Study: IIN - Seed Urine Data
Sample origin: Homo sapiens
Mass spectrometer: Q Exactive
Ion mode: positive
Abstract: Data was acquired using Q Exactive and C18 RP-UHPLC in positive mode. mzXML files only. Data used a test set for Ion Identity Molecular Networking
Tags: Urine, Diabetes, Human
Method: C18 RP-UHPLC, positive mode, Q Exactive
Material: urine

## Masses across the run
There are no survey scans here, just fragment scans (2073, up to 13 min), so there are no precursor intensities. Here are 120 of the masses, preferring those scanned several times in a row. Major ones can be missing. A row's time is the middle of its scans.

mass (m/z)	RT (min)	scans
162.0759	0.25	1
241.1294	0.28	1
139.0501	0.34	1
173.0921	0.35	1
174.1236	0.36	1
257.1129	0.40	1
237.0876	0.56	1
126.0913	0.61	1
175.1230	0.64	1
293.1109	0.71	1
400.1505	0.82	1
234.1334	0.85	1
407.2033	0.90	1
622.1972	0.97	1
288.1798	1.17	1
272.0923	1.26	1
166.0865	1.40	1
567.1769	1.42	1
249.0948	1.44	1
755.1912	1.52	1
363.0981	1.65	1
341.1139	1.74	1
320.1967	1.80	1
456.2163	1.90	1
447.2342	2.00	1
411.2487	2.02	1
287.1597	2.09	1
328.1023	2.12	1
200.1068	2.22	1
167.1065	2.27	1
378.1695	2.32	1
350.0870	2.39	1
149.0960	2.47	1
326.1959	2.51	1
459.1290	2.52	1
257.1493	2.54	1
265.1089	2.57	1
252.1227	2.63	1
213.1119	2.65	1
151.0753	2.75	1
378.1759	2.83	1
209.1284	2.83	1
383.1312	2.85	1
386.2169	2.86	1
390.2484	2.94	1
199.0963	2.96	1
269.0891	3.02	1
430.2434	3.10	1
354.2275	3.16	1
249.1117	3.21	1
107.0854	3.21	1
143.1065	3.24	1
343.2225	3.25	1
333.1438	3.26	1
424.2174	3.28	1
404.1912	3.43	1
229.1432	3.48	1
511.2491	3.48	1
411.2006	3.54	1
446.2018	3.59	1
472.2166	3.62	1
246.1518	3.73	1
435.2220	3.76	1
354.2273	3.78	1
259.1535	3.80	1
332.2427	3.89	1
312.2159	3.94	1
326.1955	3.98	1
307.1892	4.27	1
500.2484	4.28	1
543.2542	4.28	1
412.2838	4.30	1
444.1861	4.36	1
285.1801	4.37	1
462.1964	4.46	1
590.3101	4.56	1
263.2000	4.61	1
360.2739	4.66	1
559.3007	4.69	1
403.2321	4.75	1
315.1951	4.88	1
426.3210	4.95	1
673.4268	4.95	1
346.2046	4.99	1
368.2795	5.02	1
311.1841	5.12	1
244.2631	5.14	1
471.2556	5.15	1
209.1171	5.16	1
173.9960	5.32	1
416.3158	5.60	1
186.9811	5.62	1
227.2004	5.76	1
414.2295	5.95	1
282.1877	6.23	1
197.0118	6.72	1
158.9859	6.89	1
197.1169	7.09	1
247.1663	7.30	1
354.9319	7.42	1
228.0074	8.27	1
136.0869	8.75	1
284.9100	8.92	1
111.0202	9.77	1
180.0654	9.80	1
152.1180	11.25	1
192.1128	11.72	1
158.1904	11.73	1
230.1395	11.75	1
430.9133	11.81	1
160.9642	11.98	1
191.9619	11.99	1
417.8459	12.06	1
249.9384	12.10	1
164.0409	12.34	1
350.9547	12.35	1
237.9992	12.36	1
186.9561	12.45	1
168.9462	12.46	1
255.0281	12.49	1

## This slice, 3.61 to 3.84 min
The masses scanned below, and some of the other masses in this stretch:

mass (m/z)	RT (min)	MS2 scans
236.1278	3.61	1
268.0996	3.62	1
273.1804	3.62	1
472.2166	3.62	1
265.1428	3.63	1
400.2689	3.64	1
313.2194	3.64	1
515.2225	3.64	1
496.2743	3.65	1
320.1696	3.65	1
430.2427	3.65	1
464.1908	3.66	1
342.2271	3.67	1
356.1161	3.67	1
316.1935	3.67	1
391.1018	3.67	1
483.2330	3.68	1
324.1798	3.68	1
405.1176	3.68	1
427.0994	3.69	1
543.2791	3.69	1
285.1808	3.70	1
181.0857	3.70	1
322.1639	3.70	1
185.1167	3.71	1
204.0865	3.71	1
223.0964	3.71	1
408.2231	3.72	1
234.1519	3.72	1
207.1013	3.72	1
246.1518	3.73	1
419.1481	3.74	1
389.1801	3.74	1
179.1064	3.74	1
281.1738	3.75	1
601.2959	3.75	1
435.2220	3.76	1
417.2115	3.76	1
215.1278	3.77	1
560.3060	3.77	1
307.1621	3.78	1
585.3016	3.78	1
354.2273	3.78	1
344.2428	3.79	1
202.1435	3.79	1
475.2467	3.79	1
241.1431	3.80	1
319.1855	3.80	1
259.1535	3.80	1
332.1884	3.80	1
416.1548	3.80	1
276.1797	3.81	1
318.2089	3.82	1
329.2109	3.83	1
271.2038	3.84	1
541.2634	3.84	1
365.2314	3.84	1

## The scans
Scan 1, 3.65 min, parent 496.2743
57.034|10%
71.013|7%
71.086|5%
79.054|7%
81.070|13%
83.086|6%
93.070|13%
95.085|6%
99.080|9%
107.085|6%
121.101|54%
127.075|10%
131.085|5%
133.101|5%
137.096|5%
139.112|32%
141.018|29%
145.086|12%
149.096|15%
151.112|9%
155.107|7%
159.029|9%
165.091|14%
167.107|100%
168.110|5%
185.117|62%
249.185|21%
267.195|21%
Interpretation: Likely formula C22H38O11 ([M+NH4]+, ion C22H42NO11+).
Peak formulas, by exact mass:
- m/z 267.195 C16H27O3+
- m/z 249.185 C16H25O2+
- m/z 185.117 C10H17O3+
- m/z 167.107 C10H15O2+
- m/z 165.091 C10H13O2+
- m/z 159.029 C6H7O5+
- m/z 155.107 C9H15O2+
- m/z 151.112 C10H15O+
- m/z 149.096 C10H13O+
- m/z 145.086 C7H13O3+
- m/z 141.018 C6H5O4+
- m/z 139.112 C9H15O+
- m/z 137.096 C9H13O+
- m/z 133.101 C10H13+
- m/z 131.085 C10H11+
- m/z 127.075 C7H11O2+
- m/z 121.101 C9H13+
- m/z 107.085 C8H11+
- m/z 99.080 C6H11O+
- m/z 95.085 C7H11+
- m/z 93.070 C7H9+
- m/z 83.086 C6H11+
- m/z 81.070 C6H9+
- m/z 79.054 C6H7+
- m/z 71.086 C5H11+
- m/z 71.013 C3H3O2+
- m/z 57.034 C3H5O+

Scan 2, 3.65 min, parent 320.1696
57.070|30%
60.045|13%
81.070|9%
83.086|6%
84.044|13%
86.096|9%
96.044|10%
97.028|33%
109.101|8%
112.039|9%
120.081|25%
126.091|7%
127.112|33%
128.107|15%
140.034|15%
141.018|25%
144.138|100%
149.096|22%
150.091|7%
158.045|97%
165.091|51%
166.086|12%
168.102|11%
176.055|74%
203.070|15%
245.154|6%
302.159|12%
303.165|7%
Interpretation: Likely formula C14H25NO7 ([M+H]+, ion C14H26NO7+).
Peak formulas, by exact mass:
- m/z 302.159 C14H24NO6+ (H2O lost)
- m/z 203.070 C12H11O3+
- m/z 176.055 C6H10NO5+
- m/z 168.102 C9H14NO2+
- m/z 166.086 C9H12NO2+
- m/z 165.091 C10H13O2+
- m/z 158.045 C6H8NO4+
- m/z 150.091 C9H12NO+
- m/z 149.096 C10H13O+
- m/z 144.138 C8H18NO+
- m/z 141.018 C6H5O4+
- m/z 140.034 C6H6NO3+
- m/z 128.107 C7H14NO+
- m/z 127.112 C8H15O+
- m/z 126.091 C7H12NO+
- m/z 120.081 C8H10N+
- m/z 112.039 C5H6NO2+
- m/z 109.101 C8H13+
- m/z 97.028 C5H5O2+
- m/z 96.044 C5H6NO+
- m/z 86.096 C5H12N+
- m/z 84.044 C4H6NO+
- m/z 83.086 C6H11+
- m/z 81.070 C6H9+
- m/z 60.045 C2H6NO+
- m/z 57.070 C4H9+
Ranked candidates for C14H25NO7 [M+H]+:
- CCCCCCCC(=O)NC1OC(C(=O)O)C(O)C(O)C1O (in silico) (0.09)
- CCCCCCCC(=O)NC(=O)C1OC(O)C(O)C(O)C1O (in silico) (0.04)
- CCCCCCCC(=O)NC1C(O)OC(C(=O)O)C(O)C1O (in silico) (0.03)
- other (0.84)

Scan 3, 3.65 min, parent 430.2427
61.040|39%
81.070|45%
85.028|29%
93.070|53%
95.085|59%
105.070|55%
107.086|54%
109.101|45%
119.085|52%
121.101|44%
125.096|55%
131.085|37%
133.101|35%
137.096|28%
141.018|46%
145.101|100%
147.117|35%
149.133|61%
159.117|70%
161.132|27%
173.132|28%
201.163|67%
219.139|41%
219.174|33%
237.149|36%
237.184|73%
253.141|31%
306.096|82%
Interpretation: Likely formula C21H32O8 ([M+NH4]+, ion C21H36NO8+).
Peak formulas, by exact mass:
- m/z 237.184 C15H25O2+
- m/z 237.149 C14H21O3+
- m/z 219.174 C15H23O+
- m/z 219.139 C14H19O2+
- m/z 201.163 C15H21+
- m/z 173.132 C13H17+
- m/z 161.132 C12H17+
- m/z 159.117 C12H15+
- m/z 149.133 C11H17+
- m/z 147.117 C11H15+
- m/z 145.101 C11H13+
- m/z 141.018 C6H5O4+
- m/z 137.096 C9H13O+
- m/z 133.101 C10H13+
- m/z 131.085 C10H11+
- m/z 125.096 C8H13O+
- m/z 121.101 C9H13+
- m/z 119.085 C9H11+
- m/z 109.101 C8H13+
- m/z 107.086 C8H11+
- m/z 105.070 C8H9+
- m/z 95.085 C7H11+
- m/z 93.070 C7H9+
- m/z 85.028 C4H5O2+
- m/z 81.070 C6H9+

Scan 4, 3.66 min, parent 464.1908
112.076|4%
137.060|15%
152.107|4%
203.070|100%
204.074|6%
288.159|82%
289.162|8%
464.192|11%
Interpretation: Likely formula C23H29NO9 ([M+H]+, ion C23H30NO9+). Class: Organooxygen compounds.
Peak formulas, by exact mass:
- m/z 464.192 C23H30NO9+ precursor
- m/z 288.159 C17H22NO3+
- m/z 203.070 C12H11O3+
- m/z 152.107 C9H14NO+
- m/z 137.060 C8H9O2+
- m/z 112.076 C6H10NO+
Ranked candidates for C23H29NO9 [M+H]+:
- COc1cc(C=CC=CC(=O)N2CCCCC2)ccc1OC1OC(C(=O)O)C(O)C(O)C1O (in silico) (0.21)
- COc1ccc(C=CC=CC(=O)N2CCCCC2)cc1OC1OC(C(=O)O)C(O)C(O)C1O (in silico) (0.03)
- other (0.76)

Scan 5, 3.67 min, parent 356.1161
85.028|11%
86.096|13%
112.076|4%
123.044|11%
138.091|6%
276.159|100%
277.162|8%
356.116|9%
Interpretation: Likely formula C16H21NO6S ([M+H]+, ion C16H22NO6S+).
Peak formulas, by exact mass:
- m/z 356.116 C16H22NO6S+ precursor
- m/z 276.159 C16H22NO3+ (SO3 lost)
- m/z 138.091 C8H12NO+
- m/z 123.044 C7H7O2+
- m/z 112.076 C6H10NO+
- m/z 86.096 C5H12N+
- m/z 85.028 C4H5O2+
Ranked candidates for C16H21NO6S [M+H]+:
- O=C(C=CCCc1ccc(OS(=O)(=O)O)c(O)c1)N1CCCCC1 (in silico) (0.09)
- O=C(C=CCCc1ccc(O)c(OS(=O)(=O)O)c1)N1CCCCC1 (in silico) (0.06)
- other (0.85)

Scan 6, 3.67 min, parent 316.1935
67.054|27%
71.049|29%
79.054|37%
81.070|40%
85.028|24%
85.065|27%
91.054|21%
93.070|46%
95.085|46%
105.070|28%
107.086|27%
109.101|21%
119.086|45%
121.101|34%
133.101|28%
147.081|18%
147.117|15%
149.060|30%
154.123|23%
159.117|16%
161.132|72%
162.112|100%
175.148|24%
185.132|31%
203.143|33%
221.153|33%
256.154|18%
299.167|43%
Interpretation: Tentative composition C16H30NO3S+.
Peak formulas, by exact mass:
- m/z 299.167 C16H27O3S+ (NH3 lost)
- m/z 221.153 C14H21O2+
- m/z 203.143 C14H19O+
- m/z 185.132 C14H17+
- m/z 175.148 C13H19+
- m/z 162.112 C7H16NO3+
- m/z 161.132 C12H17+
- m/z 159.117 C12H15+
- m/z 154.123 C9H16NO+
- m/z 149.060 C9H9O2+
- m/z 147.117 C11H15+
- m/z 147.081 C10H11O+
- m/z 133.101 C10H13+
- m/z 121.101 C9H13+
- m/z 119.086 C9H11+
- m/z 109.101 C8H13+
- m/z 107.086 C8H11+
- m/z 105.070 C8H9+
- m/z 95.085 C7H11+
- m/z 93.070 C7H9+
- m/z 91.054 C7H7+
- m/z 85.065 C5H9O+
- m/z 85.028 C4H5O2+
- m/z 81.070 C6H9+
- m/z 79.054 C6H7+
- m/z 71.049 C4H7O+
- m/z 67.054 C5H7+

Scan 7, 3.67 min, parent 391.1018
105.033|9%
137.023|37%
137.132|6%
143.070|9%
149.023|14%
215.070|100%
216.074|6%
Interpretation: The ion is C19H19O9+. Class: Organooxygen compounds.
Peak formulas, by exact mass:
- m/z 215.070 C13H11O3+
- m/z 149.023 C8H5O3+
- m/z 143.070 C7H11O3+
- m/z 137.023 C7H5O3+
- m/z 105.033 C7H5O+

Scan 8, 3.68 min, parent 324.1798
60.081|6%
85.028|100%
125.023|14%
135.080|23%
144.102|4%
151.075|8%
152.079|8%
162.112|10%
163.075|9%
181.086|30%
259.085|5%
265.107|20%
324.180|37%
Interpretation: The ion is C17H26NO5+. Class: Fatty Acyls.
Peak formulas, by exact mass:
- m/z 324.180 C17H26NO5+ precursor
- m/z 265.107 C14H17O5+ (C3H9N lost)
- m/z 181.086 C10H13O3+
- m/z 163.075 C10H11O2+
- m/z 162.112 C7H16NO3+
- m/z 151.075 C9H11O2+
- m/z 144.102 C7H14NO2+
- m/z 135.080 C9H11O+
- m/z 125.023 C6H5O3+
- m/z 85.028 C4H5O2+
- m/z 60.081 C3H10N+

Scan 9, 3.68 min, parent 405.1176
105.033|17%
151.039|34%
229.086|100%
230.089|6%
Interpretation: Likely formula C20H20O9 ([M+H]+, ion C20H21O9+).
Peak formulas, by exact mass:
- m/z 229.086 C14H13O3+
- m/z 151.039 C8H7O3+
- m/z 105.033 C7H5O+
Ranked candidates for C20H20O9 [M+H]+:
- COc1ccc(C(=O)c2ccccc2)c(OC2OC(C(=O)O)C(O)C(O)C2O)c1 (in silico) (0.20)
- other (0.80)

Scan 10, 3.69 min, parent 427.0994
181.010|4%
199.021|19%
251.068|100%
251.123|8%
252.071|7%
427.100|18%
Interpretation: Appears at about the same time as scan 9, and the two masses fit one molecule, C20H20O9, as [M+H]+ there and [M+Na]+ here. Tentatively Resveratrol-3-O-glucuronide, O=C(O)C1OC(Oc2cc(O)cc(C=Cc3ccc(O)cc3)c2)C(O)C(O)C1O or a related isomer (C20H20O9, [M+Na]+).
Peak formulas, by exact mass:
- m/z 427.100 C20H20NaO9+ precursor
- m/z 251.068 C14H12NaO3+
- m/z 199.021 C6H8NaO6+
- m/z 181.010 C6H6NaO5+

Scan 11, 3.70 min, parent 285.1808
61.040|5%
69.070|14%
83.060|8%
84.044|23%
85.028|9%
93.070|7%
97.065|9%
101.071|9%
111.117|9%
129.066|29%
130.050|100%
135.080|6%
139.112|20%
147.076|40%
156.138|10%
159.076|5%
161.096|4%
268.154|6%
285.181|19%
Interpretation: The ion is C14H25N2O4+. Class: Carboxylic acids and derivatives.
Peak formulas, by exact mass:
- m/z 285.181 C14H25N2O4+ precursor
- m/z 268.154 C14H22NO4+ (NH3 lost)
- m/z 161.096 C11H13O+
- m/z 159.076 C6H11N2O3+
- m/z 156.138 C9H18NO+
- m/z 147.076 C5H11N2O3+
- m/z 139.112 C9H15O+
- m/z 135.080 C9H11O+
- m/z 130.050 C5H8NO3+
- m/z 129.066 C5H9N2O2+
- m/z 111.117 C8H15+
- m/z 101.071 C4H9N2O+
- m/z 97.065 C6H9O+
- m/z 93.070 C7H9+
- m/z 85.028 C4H5O2+
- m/z 84.044 C4H6NO+
- m/z 83.060 C4H7N2+
- m/z 69.070 C5H9+

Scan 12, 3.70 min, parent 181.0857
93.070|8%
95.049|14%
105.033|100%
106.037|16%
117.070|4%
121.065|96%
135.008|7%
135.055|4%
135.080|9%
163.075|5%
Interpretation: The ion is C10H13O3+.
Peak formulas, by exact mass:
- m/z 163.075 C10H11O2+ (H2O lost)
- m/z 135.080 C9H11O+ (CH2O2 lost)
- m/z 121.065 C8H9O+ (C2H4O2 lost)
- m/z 117.070 C9H9+ (CH2O2 + H2O lost)
- m/z 105.033 C7H5O+ (C3H8O2 lost)
- m/z 95.049 C6H7O+ (C4H6O2 lost)
- m/z 93.070 C7H9+ (C3H4O3 lost)

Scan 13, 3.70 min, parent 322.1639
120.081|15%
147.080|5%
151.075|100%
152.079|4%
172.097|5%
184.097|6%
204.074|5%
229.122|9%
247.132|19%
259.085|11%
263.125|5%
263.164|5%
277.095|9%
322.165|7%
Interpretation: Likely formula C17H23NO5 ([M+H]+, ion C17H24NO5+).
Peak formulas, by exact mass:
- m/z 322.165 C17H24NO5+ precursor
- m/z 263.164 C16H23O3+ (CHNO2 lost)
- m/z 247.132 C15H19O3+ (C2H5NO2 lost)
- m/z 229.122 C15H17O2+ (C2H7NO3 lost)
- m/z 184.097 C9H14NO3+
- m/z 172.097 C8H14NO3+
- m/z 151.075 C9H11O2+
- m/z 147.080 C10H11O+
- m/z 120.081 C8H10N+
Ranked candidates for C17H23NO5 [M+H]+:
- Cc1c(O)cc2c(c1C)OC(C)(CCC(=O)NCC(=O)O)CC2 (in silico) (0.18)
- other (0.82)

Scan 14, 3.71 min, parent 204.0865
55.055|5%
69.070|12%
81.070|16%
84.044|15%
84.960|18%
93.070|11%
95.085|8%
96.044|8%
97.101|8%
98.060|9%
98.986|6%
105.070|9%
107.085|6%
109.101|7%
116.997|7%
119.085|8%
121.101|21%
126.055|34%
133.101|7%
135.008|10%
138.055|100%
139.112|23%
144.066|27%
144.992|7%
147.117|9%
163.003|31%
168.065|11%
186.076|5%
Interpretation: The ion is C8H14NO5+. Class: Organooxygen compounds.
Peak formulas, by exact mass:
- m/z 186.076 C8H12NO4+ (H2O lost)
- m/z 168.065 C8H10NO3+ (2 H2O lost)
- m/z 144.066 C6H10NO3+ (C2H4O2 lost)
- m/z 138.055 C7H8NO2+
- m/z 126.055 C6H8NO2+ (C2H6O3 lost)
- m/z 98.060 C5H8NO+
- m/z 97.101 C7H13+
- m/z 96.044 C5H6NO+
- m/z 95.085 C7H11+
- m/z 93.070 C7H9+
- m/z 84.044 C4H6NO+
- m/z 81.070 C6H9+
- m/z 69.070 C5H9+
- m/z 55.055 C4H7+

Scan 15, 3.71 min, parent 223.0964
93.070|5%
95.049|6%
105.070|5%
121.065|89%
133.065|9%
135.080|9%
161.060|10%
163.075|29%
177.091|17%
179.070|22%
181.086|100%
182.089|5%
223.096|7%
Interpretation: The ion is C12H15O4+.
Peak formulas, by exact mass:
- m/z 223.096 C12H15O4+ precursor
- m/z 181.086 C10H13O3+ (C2H2O lost)
- m/z 179.070 C10H11O3+ (C2H4O lost)
- m/z 177.091 C11H13O2+ (CH2O2 lost)
- m/z 163.075 C10H11O2+ (C2H4O2 lost)
- m/z 161.060 C10H9O2+ (C2H6O2 lost)
- m/z 135.080 C9H11O+ (C3H4O3 lost)
- m/z 133.065 C9H9O+ (C3H6O3 lost)
- m/z 121.065 C8H9O+
- m/z 105.070 C8H9+
- m/z 95.049 C6H7O+
- m/z 93.070 C7H9+

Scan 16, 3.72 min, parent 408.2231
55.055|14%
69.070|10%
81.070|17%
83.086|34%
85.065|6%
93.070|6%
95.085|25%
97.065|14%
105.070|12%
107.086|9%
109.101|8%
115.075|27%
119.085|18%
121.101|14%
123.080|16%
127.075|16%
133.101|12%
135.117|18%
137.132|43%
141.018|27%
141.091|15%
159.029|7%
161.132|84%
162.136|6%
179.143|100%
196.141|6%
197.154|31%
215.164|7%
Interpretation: Likely formula C18H30O9 ([M+NH4]+, ion C18H34NO9+).
Peak formulas, by exact mass:
- m/z 215.164 C12H23O3+
- m/z 197.154 C12H21O2+
- m/z 179.143 C12H19O+
- m/z 161.132 C12H17+
- m/z 159.029 C6H7O5+
- m/z 141.091 C8H13O2+
- m/z 141.018 C6H5O4+
- m/z 137.132 C10H17+
- m/z 135.117 C10H15+
- m/z 133.101 C10H13+
- m/z 127.075 C7H11O2+
- m/z 123.080 C8H11O+
- m/z 121.101 C9H13+
- m/z 119.085 C9H11+
- m/z 115.075 C6H11O2+
- m/z 109.101 C8H13+
- m/z 107.086 C8H11+
- m/z 105.070 C8H9+
- m/z 97.065 C6H9O+
- m/z 95.085 C7H11+
- m/z 93.070 C7H9+
- m/z 85.065 C5H9O+
- m/z 83.086 C6H11+
- m/z 81.070 C6H9+
- m/z 69.070 C5H9+
- m/z 55.055 C4H7+

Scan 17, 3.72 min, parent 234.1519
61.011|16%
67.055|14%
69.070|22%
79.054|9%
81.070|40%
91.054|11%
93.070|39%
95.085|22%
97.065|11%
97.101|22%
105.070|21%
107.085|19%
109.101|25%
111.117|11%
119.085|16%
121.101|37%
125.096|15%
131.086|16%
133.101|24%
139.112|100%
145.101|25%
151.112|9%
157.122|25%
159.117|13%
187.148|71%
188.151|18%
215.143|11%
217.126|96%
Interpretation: Tentative composition C11H24NO2S+.
Peak formulas, by exact mass:
- m/z 217.126 C11H21O2S+ (NH3 lost)
- m/z 157.122 C9H17O2+ (C2H7NS lost)
- m/z 151.112 C10H15O+
- m/z 139.112 C9H15O+
- m/z 133.101 C10H13+
- m/z 125.096 C8H13O+
- m/z 121.101 C9H13+
- m/z 119.085 C9H11+
- m/z 111.117 C8H15+
- m/z 109.101 C8H13+
- m/z 107.085 C8H11+
- m/z 105.070 C8H9+
- m/z 97.101 C7H13+
- m/z 97.065 C6H9O+
- m/z 95.085 C7H11+
- m/z 93.070 C7H9+
- m/z 91.054 C7H7+
- m/z 81.070 C6H9+
- m/z 79.054 C6H7+
- m/z 69.070 C5H9+
- m/z 67.055 C5H7+
- m/z 61.011 C2H5S+

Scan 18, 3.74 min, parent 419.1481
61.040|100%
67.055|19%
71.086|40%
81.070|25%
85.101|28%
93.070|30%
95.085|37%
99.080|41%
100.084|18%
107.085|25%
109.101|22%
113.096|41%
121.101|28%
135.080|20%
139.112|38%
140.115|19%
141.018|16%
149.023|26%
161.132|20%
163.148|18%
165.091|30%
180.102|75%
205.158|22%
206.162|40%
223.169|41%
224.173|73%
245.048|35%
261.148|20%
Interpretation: Small ions: 163.148 C12H19+, 161.132 C12H17+, 139.112 C9H15O+, 135.080 C9H11O+, 121.101 C9H13+, 113.096 C7H13O+, 109.101 C8H13+, 107.085 C8H11+, 99.080 C6H11O+, 95.085 C7H11+, 93.070 C7H9+, 85.101 C6H13+, 81.070 C6H9+, 71.086 C5H11+, 67.055 C5H7+. No formula scored well. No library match.

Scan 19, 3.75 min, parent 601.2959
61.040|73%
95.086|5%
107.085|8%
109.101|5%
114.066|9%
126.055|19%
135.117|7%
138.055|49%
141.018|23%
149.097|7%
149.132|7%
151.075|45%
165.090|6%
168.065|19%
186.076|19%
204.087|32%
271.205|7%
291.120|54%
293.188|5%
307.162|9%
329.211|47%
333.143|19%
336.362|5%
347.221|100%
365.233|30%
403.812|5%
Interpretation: Small ions: 149.132 C11H17+, 149.097 C10H13O+, 138.055 C7H8NO2+, 135.117 C10H15+, 126.055 C6H8NO2+, 114.066 C4H8N3O+, 109.101 C8H13+, 107.085 C8H11+, 95.086 C7H11+. Candidate ion formulas, none certain: C28H45N2O12+, score 0.42. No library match.

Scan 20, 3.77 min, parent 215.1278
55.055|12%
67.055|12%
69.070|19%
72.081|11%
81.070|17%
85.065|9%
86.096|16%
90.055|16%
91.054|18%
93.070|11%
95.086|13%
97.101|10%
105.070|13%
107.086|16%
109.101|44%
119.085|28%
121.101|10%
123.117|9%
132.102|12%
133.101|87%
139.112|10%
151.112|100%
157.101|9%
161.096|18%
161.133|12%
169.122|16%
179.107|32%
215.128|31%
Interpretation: Neutral losses: 2 H2O to 179.107, 3 H2O to 161.096, CH2O2 + H2O to 151.112, C6H10O4 to 69.070. Small ions: 169.122 C10H17O2+, 161.133 C12H17+, 151.112 C10H15O+, 139.112 C9H15O+, 123.117 C9H15+, 121.101 C9H13+, 109.101 C8H13+, 107.086 C8H11+, 97.101 C7H13+, 95.086 C7H11+, 93.070 C7H9+, 86.096 C5H12N+, 85.065 C5H9O+, 81.070 C6H9+, 72.081 C4H10N+, 69.070 C5H9+, 67.055 C5H7+, 55.055 C4H7+. Often a marker: 86.096 (leucine or isoleucine immonium); isomers are possible. No formula scored well. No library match.

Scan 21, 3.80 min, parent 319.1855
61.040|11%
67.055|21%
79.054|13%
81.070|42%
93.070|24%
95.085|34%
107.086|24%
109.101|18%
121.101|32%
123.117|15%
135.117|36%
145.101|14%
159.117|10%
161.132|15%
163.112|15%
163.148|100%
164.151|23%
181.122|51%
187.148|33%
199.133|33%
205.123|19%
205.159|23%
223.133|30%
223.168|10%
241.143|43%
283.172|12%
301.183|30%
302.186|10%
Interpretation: Small ions: 163.148 C12H19+, 163.112 C11H15O+, 161.132 C12H17+, 159.117 C12H15+, 145.101 C11H13+, 135.117 C10H15+, 123.117 C9H15+, 121.101 C9H13+, 109.101 C8H13+, 107.086 C8H11+, 95.085 C7H11+, 93.070 C7H9+, 81.070 C6H9+, 79.054 C6H7+, 67.055 C5H7+. Candidate ion formulas, none certain: C14H27N2O6+, score 0.27. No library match.

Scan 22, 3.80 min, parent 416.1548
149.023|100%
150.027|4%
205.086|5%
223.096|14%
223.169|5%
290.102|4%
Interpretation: Tentatively CCCCOC(=O)c1ccccc1C(=O)OC1OC(C(=O)O)C(O)C(O)C1O or a related isomer (C18H22O10, [M+NH4]+).
Peak formulas, by exact mass:
- m/z 290.102 C15H16NO5+
- m/z 223.169 C14H23O2+
- m/z 223.096 C12H15O4+
- m/z 205.086 C12H13O3+
- m/z 149.023 C8H5O3+

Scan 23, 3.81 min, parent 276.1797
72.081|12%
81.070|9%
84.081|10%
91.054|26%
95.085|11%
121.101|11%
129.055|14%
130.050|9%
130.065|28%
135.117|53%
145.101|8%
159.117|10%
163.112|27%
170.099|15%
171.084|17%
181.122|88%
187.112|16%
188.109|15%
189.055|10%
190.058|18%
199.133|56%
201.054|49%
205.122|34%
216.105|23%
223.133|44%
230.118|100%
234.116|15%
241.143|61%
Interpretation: The ion is C13H26NO5+.
Peak formulas, by exact mass:
- m/z 241.143 C13H21O4+ (H2O + NH3 lost)
- m/z 223.133 C13H19O3+ (2 H2O + NH3 lost)
- m/z 205.122 C13H17O2+
- m/z 199.133 C11H19O3+ (C2H7NO2 lost)
- m/z 187.112 C13H15O+
- m/z 181.122 C11H17O2+
- m/z 163.112 C11H15O+
- m/z 159.117 C12H15+
- m/z 145.101 C11H13+
- m/z 135.117 C10H15+
- m/z 129.055 C6H9O3+
- m/z 121.101 C9H13+
- m/z 95.085 C7H11+
- m/z 91.054 C7H7+
- m/z 81.070 C6H9+

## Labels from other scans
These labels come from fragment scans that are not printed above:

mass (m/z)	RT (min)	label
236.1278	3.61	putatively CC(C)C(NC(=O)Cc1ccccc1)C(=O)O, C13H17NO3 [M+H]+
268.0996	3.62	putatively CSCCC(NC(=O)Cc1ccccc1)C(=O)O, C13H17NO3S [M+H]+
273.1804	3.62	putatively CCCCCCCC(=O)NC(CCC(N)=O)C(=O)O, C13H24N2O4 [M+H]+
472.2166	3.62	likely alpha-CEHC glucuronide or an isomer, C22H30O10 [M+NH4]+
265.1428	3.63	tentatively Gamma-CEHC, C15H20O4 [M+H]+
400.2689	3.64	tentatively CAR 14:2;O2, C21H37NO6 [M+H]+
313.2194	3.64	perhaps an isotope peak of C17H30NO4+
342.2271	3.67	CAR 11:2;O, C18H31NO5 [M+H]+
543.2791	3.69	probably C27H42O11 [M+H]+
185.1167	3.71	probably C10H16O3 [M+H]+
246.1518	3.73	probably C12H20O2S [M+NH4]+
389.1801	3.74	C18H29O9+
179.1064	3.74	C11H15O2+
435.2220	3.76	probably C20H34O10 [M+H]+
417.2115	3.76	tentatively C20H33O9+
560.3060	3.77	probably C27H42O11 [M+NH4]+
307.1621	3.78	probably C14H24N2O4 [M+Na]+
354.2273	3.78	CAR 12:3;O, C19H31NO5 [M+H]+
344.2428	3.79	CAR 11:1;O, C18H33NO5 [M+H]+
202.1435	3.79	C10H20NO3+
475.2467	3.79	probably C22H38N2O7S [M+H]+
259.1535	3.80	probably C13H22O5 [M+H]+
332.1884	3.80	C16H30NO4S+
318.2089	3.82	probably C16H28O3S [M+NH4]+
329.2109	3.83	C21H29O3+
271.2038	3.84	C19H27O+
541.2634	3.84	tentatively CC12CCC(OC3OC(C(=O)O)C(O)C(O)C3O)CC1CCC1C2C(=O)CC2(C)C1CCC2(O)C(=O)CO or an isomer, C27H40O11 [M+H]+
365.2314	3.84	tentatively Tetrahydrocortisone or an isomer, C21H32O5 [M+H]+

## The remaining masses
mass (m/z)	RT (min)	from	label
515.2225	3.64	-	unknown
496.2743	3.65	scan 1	probably C22H38O11 [M+NH4]+
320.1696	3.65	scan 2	probably C14H25NO7 [M+H]+
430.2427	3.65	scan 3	probably C21H32O8 [M+NH4]+
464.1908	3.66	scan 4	probably C23H29NO9 [M+H]+
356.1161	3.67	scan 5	probably C16H21NO6S [M+H]+
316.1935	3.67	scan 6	tentatively C16H30NO3S+
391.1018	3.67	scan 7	C19H19O9+
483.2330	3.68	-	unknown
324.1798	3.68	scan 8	C17H26NO5+
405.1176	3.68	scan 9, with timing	probably [M+H]+ of the molecule that gives 427.0994 (tentatively Resveratrol-3-O-glucuronide or an isomer)
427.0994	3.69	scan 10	tentatively Resveratrol-3-O-glucuronide or an isomer, C20H20O9 [M+Na]+
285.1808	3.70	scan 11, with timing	probably [M+H]+ of the molecule that gives 307.1621 (C14H24N2O4)
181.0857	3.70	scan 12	C10H13O3+
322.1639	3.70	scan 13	probably C17H23NO5 [M+H]+
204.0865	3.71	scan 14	C8H14NO5+
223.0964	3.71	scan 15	C12H15O4+
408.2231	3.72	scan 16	probably C18H30O9 [M+NH4]+
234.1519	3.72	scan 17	tentatively C11H24NO2S+
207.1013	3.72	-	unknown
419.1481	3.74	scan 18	unknown
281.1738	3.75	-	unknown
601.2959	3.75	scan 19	unknown
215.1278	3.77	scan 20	unknown
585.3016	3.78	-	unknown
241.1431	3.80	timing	probably [M+H-H2O]+ of the molecule that gives 259.1535 (C13H22O5)
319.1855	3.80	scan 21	unknown
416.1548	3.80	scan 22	tentatively CCCCOC(=O)c1ccccc1C(=O)OC1OC(C(=O)O)C(O)C(O)C1O or an isomer, C18H22O10 [M+NH4]+, usually a lab contaminant
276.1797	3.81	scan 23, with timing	probably [M+NH4]+ of the molecule that gives 259.1535 (C13H22O5)

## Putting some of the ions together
- At 3.69 min, 2 masses probably come from one molecule, tentatively Resveratrol-3-O-glucuronide or an isomer (C20H20O9): 427.0994 [M+Na]+ and 405.1176 [M+H]+.
- At 3.78 min, 2 masses probably come from one molecule, C14H24N2O4: 307.1621 [M+Na]+ and 285.1808 [M+H]+.
- At 3.80 min, 3 masses probably come from one molecule, C13H22O5: 259.1535 [M+H]+, 276.1797 [M+NH4]+ and 241.1431 [M+H-H2O]+.